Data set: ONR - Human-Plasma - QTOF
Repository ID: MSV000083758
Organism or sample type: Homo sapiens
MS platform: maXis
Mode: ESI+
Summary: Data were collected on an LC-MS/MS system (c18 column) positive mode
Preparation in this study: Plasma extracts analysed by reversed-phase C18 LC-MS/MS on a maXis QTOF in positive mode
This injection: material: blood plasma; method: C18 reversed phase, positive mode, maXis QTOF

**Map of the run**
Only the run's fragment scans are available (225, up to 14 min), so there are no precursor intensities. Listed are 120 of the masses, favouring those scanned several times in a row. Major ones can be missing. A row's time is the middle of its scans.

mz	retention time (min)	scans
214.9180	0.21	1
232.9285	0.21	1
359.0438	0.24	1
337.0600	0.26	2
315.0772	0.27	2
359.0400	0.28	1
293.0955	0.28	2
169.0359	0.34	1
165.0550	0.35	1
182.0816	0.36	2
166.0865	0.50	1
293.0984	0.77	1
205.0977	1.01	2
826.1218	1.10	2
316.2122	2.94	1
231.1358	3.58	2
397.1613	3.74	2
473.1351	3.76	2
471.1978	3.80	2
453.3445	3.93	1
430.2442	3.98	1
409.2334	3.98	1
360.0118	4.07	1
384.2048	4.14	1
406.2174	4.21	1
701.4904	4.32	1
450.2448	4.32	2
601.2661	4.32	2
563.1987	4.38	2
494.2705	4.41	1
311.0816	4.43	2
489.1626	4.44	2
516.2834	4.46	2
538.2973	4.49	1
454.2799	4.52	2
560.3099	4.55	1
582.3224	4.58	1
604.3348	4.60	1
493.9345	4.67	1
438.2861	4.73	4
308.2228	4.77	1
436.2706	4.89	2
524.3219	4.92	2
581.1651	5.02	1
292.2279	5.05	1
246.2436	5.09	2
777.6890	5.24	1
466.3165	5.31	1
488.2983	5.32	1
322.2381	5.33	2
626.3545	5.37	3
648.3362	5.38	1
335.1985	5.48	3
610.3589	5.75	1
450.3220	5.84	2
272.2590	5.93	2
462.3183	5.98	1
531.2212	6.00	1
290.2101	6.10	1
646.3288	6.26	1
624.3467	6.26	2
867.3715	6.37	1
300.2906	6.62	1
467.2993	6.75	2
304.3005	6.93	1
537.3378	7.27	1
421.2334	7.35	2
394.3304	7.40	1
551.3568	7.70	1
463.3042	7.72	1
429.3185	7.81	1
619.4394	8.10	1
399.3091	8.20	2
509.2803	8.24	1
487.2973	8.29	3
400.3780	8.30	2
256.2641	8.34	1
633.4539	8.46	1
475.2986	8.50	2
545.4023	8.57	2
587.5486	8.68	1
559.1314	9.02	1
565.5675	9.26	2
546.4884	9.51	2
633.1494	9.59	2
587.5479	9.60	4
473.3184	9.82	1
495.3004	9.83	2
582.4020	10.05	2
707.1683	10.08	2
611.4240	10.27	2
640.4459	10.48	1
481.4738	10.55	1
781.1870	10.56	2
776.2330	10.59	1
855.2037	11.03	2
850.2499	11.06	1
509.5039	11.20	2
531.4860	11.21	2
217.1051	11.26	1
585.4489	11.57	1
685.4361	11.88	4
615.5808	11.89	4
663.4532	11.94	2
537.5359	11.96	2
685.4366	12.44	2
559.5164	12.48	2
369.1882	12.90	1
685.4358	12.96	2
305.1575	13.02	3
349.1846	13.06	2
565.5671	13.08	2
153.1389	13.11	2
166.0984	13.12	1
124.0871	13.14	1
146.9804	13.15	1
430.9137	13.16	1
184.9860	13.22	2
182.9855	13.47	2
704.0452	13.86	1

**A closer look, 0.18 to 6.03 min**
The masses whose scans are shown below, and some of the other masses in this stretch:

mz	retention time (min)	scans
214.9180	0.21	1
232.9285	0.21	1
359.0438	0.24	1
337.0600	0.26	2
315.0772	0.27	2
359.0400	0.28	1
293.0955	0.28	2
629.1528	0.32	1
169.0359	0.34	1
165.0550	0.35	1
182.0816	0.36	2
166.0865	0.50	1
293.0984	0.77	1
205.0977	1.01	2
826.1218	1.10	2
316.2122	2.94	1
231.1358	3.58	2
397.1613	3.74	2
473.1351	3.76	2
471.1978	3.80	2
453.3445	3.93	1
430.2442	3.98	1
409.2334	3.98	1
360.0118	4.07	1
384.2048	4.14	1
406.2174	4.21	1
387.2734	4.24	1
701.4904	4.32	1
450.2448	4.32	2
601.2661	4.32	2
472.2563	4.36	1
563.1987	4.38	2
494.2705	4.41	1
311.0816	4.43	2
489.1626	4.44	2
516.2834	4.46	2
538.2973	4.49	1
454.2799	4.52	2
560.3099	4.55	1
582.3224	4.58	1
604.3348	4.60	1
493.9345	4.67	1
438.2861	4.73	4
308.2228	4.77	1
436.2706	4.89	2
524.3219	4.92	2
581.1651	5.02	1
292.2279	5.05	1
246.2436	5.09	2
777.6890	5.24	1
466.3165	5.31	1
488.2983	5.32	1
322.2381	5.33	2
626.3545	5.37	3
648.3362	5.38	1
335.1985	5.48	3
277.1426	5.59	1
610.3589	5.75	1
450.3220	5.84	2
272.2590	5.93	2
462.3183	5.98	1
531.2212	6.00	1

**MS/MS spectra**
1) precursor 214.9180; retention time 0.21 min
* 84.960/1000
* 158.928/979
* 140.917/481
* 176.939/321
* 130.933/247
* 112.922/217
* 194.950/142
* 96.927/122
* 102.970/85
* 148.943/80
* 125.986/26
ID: Reads as inorganic or metal-containing ion. Estimated probability 0.80.

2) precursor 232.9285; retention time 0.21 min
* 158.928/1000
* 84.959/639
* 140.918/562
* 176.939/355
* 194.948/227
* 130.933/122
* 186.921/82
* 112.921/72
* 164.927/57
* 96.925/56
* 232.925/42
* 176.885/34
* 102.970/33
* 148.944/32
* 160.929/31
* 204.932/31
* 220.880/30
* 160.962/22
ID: Reads as inorganic or metal-containing ion. Estimated probability 0.80.

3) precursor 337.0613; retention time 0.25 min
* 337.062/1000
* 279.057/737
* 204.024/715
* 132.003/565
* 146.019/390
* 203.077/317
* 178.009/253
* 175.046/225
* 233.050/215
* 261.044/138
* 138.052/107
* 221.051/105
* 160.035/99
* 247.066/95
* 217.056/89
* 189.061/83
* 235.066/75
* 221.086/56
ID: Formula candidates: C13H13N4O5S+, score 0.11.

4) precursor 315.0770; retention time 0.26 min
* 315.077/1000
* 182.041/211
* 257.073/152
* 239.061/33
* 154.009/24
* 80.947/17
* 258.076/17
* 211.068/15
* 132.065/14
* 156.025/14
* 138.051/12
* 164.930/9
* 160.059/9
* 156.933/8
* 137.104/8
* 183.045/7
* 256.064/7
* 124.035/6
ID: Formula candidates: C11H15N4O5S+, score 0.08. Fragments with one fitting formula: 132.065 C5H10NO3+.

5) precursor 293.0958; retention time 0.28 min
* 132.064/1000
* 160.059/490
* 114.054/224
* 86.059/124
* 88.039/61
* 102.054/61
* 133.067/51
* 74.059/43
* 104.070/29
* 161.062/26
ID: Fragments with one fitting formula: 88.039 C3H6NO2+, 86.059 C4H8NO+.

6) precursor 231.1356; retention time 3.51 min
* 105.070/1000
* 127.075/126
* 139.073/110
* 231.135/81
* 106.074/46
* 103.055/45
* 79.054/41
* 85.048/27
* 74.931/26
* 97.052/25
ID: Ion C11H15N6+, likely [M+H]+ of C11H14N6; structure open. Estimated probability 0.79. Class: Benzene and substituted derivatives.
Candidates for C11H14N6 [M+H]+, with the chance of each: 2-N-[(2-methylphenyl)methyl]-1,3,5-triazine-2,4,6-triamine, Cc1ccccc1CNc1nc(N)nc(N)n1 (50%); 2-N-[(4-methylphenyl)methyl]-1,3,5-triazine-2,4,6-triamine, Cc1ccc(CNc2nc(N)nc(N)n2)cc1 (4%); other (46%)
Annotated peaks: 231.135 precursor; 79.054 C6H7+

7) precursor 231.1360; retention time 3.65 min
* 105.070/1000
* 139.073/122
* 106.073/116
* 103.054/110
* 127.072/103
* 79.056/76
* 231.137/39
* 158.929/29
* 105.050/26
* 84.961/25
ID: Ion C11H15N6+, likely [M+H]+ of C11H14N6; structure open. Estimated probability 0.79. Class: Benzene and substituted derivatives.
Candidates for C11H14N6 [M+H]+, with the chance of each: 2-N-[(2-methylphenyl)methyl]-1,3,5-triazine-2,4,6-triamine, Cc1ccccc1CNc1nc(N)nc(N)n1 (50%); 2-N-[(4-methylphenyl)methyl]-1,3,5-triazine-2,4,6-triamine, Cc1ccc(CNc2nc(N)nc(N)n2)cc1 (4%); other (46%)

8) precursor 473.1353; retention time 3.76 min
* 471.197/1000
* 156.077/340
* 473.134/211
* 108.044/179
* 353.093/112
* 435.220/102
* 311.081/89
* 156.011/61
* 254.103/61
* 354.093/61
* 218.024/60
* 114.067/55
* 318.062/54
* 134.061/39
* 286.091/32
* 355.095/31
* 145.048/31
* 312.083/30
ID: Ion C18H25N4O9S+, likely [M+H]+ of C18H24N4O9S; structure open.

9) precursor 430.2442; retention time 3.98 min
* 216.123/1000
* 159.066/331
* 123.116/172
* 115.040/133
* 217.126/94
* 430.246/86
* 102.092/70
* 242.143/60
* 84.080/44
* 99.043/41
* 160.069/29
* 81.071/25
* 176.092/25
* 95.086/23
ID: Likely COC(=O)CCC(=O)OCCN1C(C)(C)CC(OC(=O)CCC(=O)OC)CC1(C)C (C21H35NO8, [M+H]+). Estimated probability 0.78. Class: Carboxylic acids and derivatives.
Candidates for C21H35NO8 [M+H]+, with the chance of each: COC(=O)CCC(=O)OCCN1C(C)(C)CC(OC(=O)CCC(=O)OC)CC1(C)C (78%); other (22%)
Annotated peaks: 430.246 precursor; 216.123 C10H18NO4+; 159.066 C7H11O4+; 123.116 C9H15+; 115.040 C5H7O3+; 102.092 C5H12NO+; 84.080 C5H10N+ tetrahydropyridinium (piperidine type)

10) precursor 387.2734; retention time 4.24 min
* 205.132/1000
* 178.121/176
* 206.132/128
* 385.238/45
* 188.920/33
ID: Ion formula probably C20H36N4NaO2+. Estimated probability 0.78.
Annotated peaks: 205.132 C10H18N2NaO+; 178.121 C9H17NNaO+

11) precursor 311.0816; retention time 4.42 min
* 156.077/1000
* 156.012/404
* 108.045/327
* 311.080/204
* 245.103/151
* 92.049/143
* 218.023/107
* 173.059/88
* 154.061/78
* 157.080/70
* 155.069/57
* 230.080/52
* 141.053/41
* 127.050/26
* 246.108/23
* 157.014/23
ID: Likely Sulfadimethoxine, COc1cc(NS(=O)(=O)c2ccc(N)cc2)nc(OC)n1 (C12H14N4O4S, [M+H]+). Estimated probability 0.79.
Candidates for C12H14N4O4S [M+H]+, with the chance of each: Sulfadimethoxine, COc1cc(NS(=O)(=O)c2ccc(N)cc2)nc(OC)n1 (79%); sulphamoprine, COc1cc(OC)nc(NS(=O)(=O)c2ccc(N)cc2)n1 (9%); Sulfadoxine, COc1ncnc(NS(=O)(=O)c2ccc(N)cc2)c1OC (5%); other (7%)
Annotated peaks: 311.080 precursor; 245.103 C12H13N4O2+ (H2O2S lost); 218.023 C6H8N3O4S+ (C6H7N lost); 156.077 C6H10N3O2+; 156.012 C6H6NO2S+; 154.061 C6H8N3O2+; 108.045 C6H6NO+; 92.049 C6H6N+

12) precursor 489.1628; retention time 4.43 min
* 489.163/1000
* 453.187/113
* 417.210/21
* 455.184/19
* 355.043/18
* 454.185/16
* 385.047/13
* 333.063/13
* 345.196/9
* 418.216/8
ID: Ion formula probably C24H31ClNaO7+. A better scan would help confirm this. Estimated probability 0.69.
Annotated peaks: 489.163 precursor; 453.187 C24H30NaO7+ (HCl lost)

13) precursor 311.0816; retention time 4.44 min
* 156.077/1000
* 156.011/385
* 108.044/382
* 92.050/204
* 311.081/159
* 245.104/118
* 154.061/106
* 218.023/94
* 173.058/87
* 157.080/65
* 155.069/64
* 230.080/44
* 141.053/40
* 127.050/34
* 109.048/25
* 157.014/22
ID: Likely Sulfadimethoxine, COc1cc(NS(=O)(=O)c2ccc(N)cc2)nc(OC)n1 (C12H14N4O4S, [M+H]+). Estimated probability 0.79. Class: Benzene and substituted derivatives.
Candidates for C12H14N4O4S [M+H]+, with the chance of each: Sulfadimethoxine, COc1cc(NS(=O)(=O)c2ccc(N)cc2)nc(OC)n1 (79%); sulphamoprine, COc1cc(OC)nc(NS(=O)(=O)c2ccc(N)cc2)n1 (9%); Sulfadoxine, COc1ncnc(NS(=O)(=O)c2ccc(N)cc2)c1OC (5%); other (7%)
Annotated peaks: 311.081 precursor; 245.104 C12H13N4O2+ (H2O2S lost); 218.023 C6H8N3O4S+ (C6H7N lost); 156.077 C6H10N3O2+; 156.011 C6H6NO2S+; 154.061 C6H8N3O2+; 108.044 C6H6NO+; 92.050 C6H6N+

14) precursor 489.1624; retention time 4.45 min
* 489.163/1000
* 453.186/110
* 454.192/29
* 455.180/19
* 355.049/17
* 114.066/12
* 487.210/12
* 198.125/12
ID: Ion formula probably C24H31ClNaO7+. A better scan would help confirm this.

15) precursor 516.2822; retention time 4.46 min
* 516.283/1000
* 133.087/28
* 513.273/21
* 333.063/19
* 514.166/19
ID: Ion formula probably C22H46NO10S+. A better scan would help confirm this.

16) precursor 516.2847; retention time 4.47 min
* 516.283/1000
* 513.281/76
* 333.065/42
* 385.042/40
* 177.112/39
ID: Ion formula probably C22H46NO10S+. A better scan would help confirm this.

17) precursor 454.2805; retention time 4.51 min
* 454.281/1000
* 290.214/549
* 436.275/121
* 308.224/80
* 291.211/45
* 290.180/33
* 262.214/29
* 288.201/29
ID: Ion C24H40NO7+, likely [M+H]+ of C24H39NO7; structure open. Estimated probability 0.86.
Annotated peaks: 454.281 precursor; 308.224 C18H30NO3+; 291.211 C22H27+; 290.214 C18H28NO2+

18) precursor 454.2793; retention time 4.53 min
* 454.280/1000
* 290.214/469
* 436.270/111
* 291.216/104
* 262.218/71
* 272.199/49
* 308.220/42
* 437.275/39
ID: Ion C24H40NO7+, likely [M+H]+ of C24H39NO7; structure open.

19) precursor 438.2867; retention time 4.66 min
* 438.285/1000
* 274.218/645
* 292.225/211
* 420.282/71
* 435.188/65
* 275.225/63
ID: Ion formula probably C24H40NO6+. Estimated probability 0.57.
Annotated peaks: 438.285 precursor; 274.218 C18H28NO+

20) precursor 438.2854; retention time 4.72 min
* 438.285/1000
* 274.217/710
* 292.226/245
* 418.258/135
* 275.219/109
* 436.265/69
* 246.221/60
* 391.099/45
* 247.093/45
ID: Ion formula probably C24H40NO6+. Estimated probability 0.57.
Annotated peaks: 438.285 precursor; 292.226 C18H30NO2+; 274.217 C18H28NO+; 246.221 C17H28N+

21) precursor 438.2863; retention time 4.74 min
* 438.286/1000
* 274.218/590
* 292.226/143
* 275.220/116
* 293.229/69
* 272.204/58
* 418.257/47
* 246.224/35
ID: Ion formula probably C24H40NO6+. Estimated probability 0.57.
Annotated peaks: 438.286 precursor; 292.226 C18H30NO2+; 274.218 C18H28NO+

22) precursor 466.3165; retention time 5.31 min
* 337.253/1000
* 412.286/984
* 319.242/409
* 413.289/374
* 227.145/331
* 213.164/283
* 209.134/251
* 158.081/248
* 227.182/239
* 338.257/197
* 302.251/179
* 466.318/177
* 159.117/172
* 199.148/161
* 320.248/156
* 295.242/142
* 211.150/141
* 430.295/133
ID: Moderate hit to glycocholic acid, CC(CCC(O)=NCC(=O)O)C1CCC2C3C(O)CC4CC(O)CCC4(C)C3CC(O)C12C; C26H43NO6 as [M+H]+. The formula is firmer than the structure. Could also be glycohyocholic acid (CC(CCC(=O)NCC(=O)O)C1CCC2C3C(O)C(O)C4CC(O)CCC4(C)C3CCC12C).
Annotated peaks: 466.318 precursor; 430.295 C26H40NO4+ (2 H2O lost); 412.286 C26H38NO3+ (3 H2O lost); 337.253 C24H33O+; 319.242 C24H31+; 213.164 C16H21+; 209.134 C16H17+; 199.148 C15H19+; 159.117 C12H15+; 158.081 C7H12NO3+

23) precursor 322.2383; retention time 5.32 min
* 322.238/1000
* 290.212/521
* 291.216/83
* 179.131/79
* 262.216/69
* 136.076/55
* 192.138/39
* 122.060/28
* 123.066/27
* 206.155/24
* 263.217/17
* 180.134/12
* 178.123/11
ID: Tentatively methyl 12-(5-hydroxy-6-methyl-2-pyridinyl)dodecanoate, COC(=O)CCCCCCCCCCCc1ccc(O)c(C)n1 or a related isomer (C19H31NO3, [M+H]+). Estimated probability 0.51.
Candidates for C19H31NO3 [M+H]+, with the chance of each: methyl 12-(5-hydroxy-6-methyl-2-pyridinyl)dodecanoate, COC(=O)CCCCCCCCCCCc1ccc(O)c(C)n1 (27%); other (73%)
Annotated peaks: 322.238 precursor; 290.212 C18H28NO2+ (CH4O lost); 262.216 C17H28NO+ (C2H4O2 lost); 206.155 C13H20NO+; 192.138 C12H18NO+; 179.131 C11H17NO+•; 136.076 C8H10NO+; 122.060 C7H8NO+

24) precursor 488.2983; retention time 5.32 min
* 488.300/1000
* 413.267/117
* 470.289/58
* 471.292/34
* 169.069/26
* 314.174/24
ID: Elutes with scan 22, and together they fit one molecule, C26H43NO6, as [M+H]+ there and [M+Na]+ here. The ion is then C26H43NNaO6+.
Candidates for C26H43NO6 [M+Na]+, with the chance of each: CC(CCC(=O)NCC(=O)O)C1CCC2C3CC(O)C4CC(O)CCC4(C)C3CC(O)C12C (21%); CC(CCC(=O)NCC(=O)O)C1CCC2C3(O)CCC4CC(O)CCC4(C)C3CC(O)C12C (12%); other (67%)
Annotated peaks: 488.300 precursor; 470.289 C26H41NNaO5+ (H2O lost); 413.267 C24H38NaO4+ (C2H5NO2 lost); 314.174 C17H25NNaO3+

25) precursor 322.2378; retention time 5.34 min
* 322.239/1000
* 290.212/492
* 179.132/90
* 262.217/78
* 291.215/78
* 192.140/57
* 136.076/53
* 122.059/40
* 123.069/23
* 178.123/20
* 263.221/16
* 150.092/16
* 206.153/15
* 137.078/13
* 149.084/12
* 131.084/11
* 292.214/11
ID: Tentatively methyl 12-(5-hydroxy-6-methyl-2-pyridinyl)dodecanoate, COC(=O)CCCCCCCCCCCc1ccc(O)c(C)n1 or a related isomer (C19H31NO3, [M+H]+). Estimated probability 0.50.
Candidates for C19H31NO3 [M+H]+, with the chance of each: methyl 12-(5-hydroxy-6-methyl-2-pyridinyl)dodecanoate, COC(=O)CCCCCCCCCCCc1ccc(O)c(C)n1 (27%); other (73%)
Annotated peaks: 322.239 precursor; 290.212 C18H28NO2+ (CH4O lost); 262.217 C17H28NO+ (C2H4O2 lost); 179.132 C11H17NO+•; 178.123 C11H16NO+; 136.076 C8H10NO+; 122.059 C7H8NO+

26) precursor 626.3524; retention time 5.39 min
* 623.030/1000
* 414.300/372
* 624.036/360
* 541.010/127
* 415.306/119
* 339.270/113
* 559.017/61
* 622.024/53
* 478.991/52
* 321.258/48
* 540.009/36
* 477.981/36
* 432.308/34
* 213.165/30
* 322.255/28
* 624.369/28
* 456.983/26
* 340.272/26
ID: Ion C32H52NO11+, likely [M+H]+ of C32H51NO11; structure open. Much of the strong signal is not assigned to this ion.

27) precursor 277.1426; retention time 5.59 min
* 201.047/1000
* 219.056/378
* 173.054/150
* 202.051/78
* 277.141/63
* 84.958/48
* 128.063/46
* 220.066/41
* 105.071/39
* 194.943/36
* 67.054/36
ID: Ion formula probably C14H22NaO4+. This ion alone may not settle the call. Much of the strong signal is not assigned to this ion.

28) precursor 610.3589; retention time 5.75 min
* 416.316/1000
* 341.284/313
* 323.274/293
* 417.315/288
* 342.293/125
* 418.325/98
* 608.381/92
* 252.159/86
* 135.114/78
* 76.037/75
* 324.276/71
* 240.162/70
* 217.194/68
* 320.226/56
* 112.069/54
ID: Tentatively CC(CCC(=O)NCC(=O)O)C1CCC2C3CCC4CC(OC5OC(C(=O)O)C(O)C(O)C5O)CCC4(C)C3CCC12C or a related isomer (C32H51NO10, [M+H]+). Estimated probability 0.60.
Annotated peaks: 417.315 C30H41O+; 416.316 C26H42NO3+; 342.293 C24H38O+•; 341.284 C24H37O+; 323.274 C24H35+; 252.159 C14H22NO3+; 217.194 C16H25+

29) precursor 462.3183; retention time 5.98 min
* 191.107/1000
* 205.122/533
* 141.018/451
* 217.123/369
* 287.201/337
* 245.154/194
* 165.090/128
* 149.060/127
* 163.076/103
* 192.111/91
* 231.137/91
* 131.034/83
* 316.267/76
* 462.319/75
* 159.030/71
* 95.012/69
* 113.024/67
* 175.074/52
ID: Fragments with one fitting formula: 113.024 C5H5O3+, 95.012 C5H3O2+.

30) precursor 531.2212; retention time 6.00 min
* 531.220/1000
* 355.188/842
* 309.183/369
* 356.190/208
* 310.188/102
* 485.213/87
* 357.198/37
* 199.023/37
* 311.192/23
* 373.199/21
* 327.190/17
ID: Ion C26H36NaO10+, likely [M+Na]+ of C26H36O10; structure open. Estimated probability 0.90.
Annotated peaks: 531.220 precursor; 485.213 C25H34NaO8+ (CH2O2 lost); 355.188 C20H28NaO4+; 309.183 C19H26NaO2+; 199.023 C8H7O6+

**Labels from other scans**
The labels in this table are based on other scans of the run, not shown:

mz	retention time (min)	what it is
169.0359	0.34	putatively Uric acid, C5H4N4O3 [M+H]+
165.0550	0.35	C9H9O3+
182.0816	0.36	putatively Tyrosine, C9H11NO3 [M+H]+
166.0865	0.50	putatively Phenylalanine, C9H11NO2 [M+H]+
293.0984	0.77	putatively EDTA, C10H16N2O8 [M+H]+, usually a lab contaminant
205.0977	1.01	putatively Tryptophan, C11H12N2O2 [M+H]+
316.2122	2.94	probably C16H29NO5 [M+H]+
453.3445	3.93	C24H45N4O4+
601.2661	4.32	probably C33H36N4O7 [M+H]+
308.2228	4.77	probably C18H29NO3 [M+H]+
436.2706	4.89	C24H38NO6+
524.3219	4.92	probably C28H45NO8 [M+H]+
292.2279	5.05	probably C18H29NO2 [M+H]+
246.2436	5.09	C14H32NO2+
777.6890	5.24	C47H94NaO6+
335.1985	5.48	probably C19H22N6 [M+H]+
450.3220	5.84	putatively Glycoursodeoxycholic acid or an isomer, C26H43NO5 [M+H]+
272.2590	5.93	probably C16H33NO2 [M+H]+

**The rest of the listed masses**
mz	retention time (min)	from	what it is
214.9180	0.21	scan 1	probably an inorganic or metal-containing ion
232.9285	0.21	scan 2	probably an inorganic or metal-containing ion
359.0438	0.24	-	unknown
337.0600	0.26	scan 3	unknown
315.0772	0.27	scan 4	unknown
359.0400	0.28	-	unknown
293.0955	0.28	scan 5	unknown
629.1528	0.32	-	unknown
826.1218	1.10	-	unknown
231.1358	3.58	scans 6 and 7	probably C11H14N6 [M+H]+
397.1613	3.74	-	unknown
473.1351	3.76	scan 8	probably C18H24N4O9S [M+H]+
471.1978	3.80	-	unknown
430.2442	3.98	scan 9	likely COC(=O)CCC(=O)OCCN1C(C)(C)CC(OC(=O)CCC(=O)OC)CC1(C)C, C21H35NO8 [M+H]+, usually a lab contaminant
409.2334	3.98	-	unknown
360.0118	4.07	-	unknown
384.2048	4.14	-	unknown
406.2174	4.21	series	likely a PEG-type polymer or detergent, in a series 44.026 Da apart in neutral mass
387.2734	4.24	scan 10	tentatively C20H36N4NaO2+
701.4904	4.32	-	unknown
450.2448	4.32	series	likely a PEG-type polymer or detergent, in a series 44.026 Da apart in neutral mass
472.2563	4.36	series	likely a PEG-type polymer or detergent, in a series 44.026 Da apart in neutral mass
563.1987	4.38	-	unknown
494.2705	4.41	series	likely a PEG-type polymer or detergent, in a series 44.026 Da apart in neutral mass
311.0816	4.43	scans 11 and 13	likely Sulfadimethoxine, C12H14N4O4S [M+H]+, often an added standard
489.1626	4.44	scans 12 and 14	tentatively C24H31ClNaO7+
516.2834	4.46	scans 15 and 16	tentatively C22H46NO10S+, in a PEG-type series, so probably a contaminant
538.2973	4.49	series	likely a PEG-type polymer or detergent, in a series 44.026 Da apart in neutral mass
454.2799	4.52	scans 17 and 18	probably C24H39NO7 [M+H]+
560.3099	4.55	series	likely a PEG-type polymer or detergent, in a series 44.026 Da apart in neutral mass
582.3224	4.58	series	likely a PEG-type polymer or detergent, in a series 44.026 Da apart in neutral mass
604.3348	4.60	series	likely a PEG-type polymer or detergent, in a series 44.026 Da apart in neutral mass
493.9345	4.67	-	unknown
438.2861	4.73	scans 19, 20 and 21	tentatively C24H40NO6+
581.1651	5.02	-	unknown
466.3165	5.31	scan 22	tentatively glycocholic acid or an isomer, C26H43NO6 [M+H]+
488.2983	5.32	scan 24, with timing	probably [M+Na]+ of the molecule that gives 466.3165 (tentatively glycocholic acid or an isomer)
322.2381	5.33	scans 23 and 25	tentatively methyl 12-(5-hydroxy-6-methyl-2-pyridinyl)dodecanoate or an isomer, C19H31NO3 [M+H]+
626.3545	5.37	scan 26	probably C32H51NO11 [M+H]+ (the spectrum may be mixed)
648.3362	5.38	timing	probably [M+Na]+ of the molecule that gives 626.3545 (C32H51NO11)
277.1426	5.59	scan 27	tentatively C14H22NaO4+ (the spectrum may be mixed)
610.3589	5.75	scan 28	tentatively CC(CCC(=O)NCC(=O)O)C1CCC2C3CCC4CC(OC5OC(C(=O)O)C(O)C(O)C5O)CCC4(C)C3CCC12C or an isomer, C32H51NO10 [M+H]+
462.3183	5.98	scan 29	unknown
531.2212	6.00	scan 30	probably C26H36O10 [M+Na]+

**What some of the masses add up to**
- At 5.31 min, 2 masses probably come from one molecule, tentatively glycocholic acid or an isomer (C26H43NO6): 466.3165 [M+H]+ and 488.2983 [M+Na]+.
- At 5.37 min, 2 masses probably come from one molecule, C32H51NO11: 626.3545 [M+H]+ and 648.3362 [M+Na]+.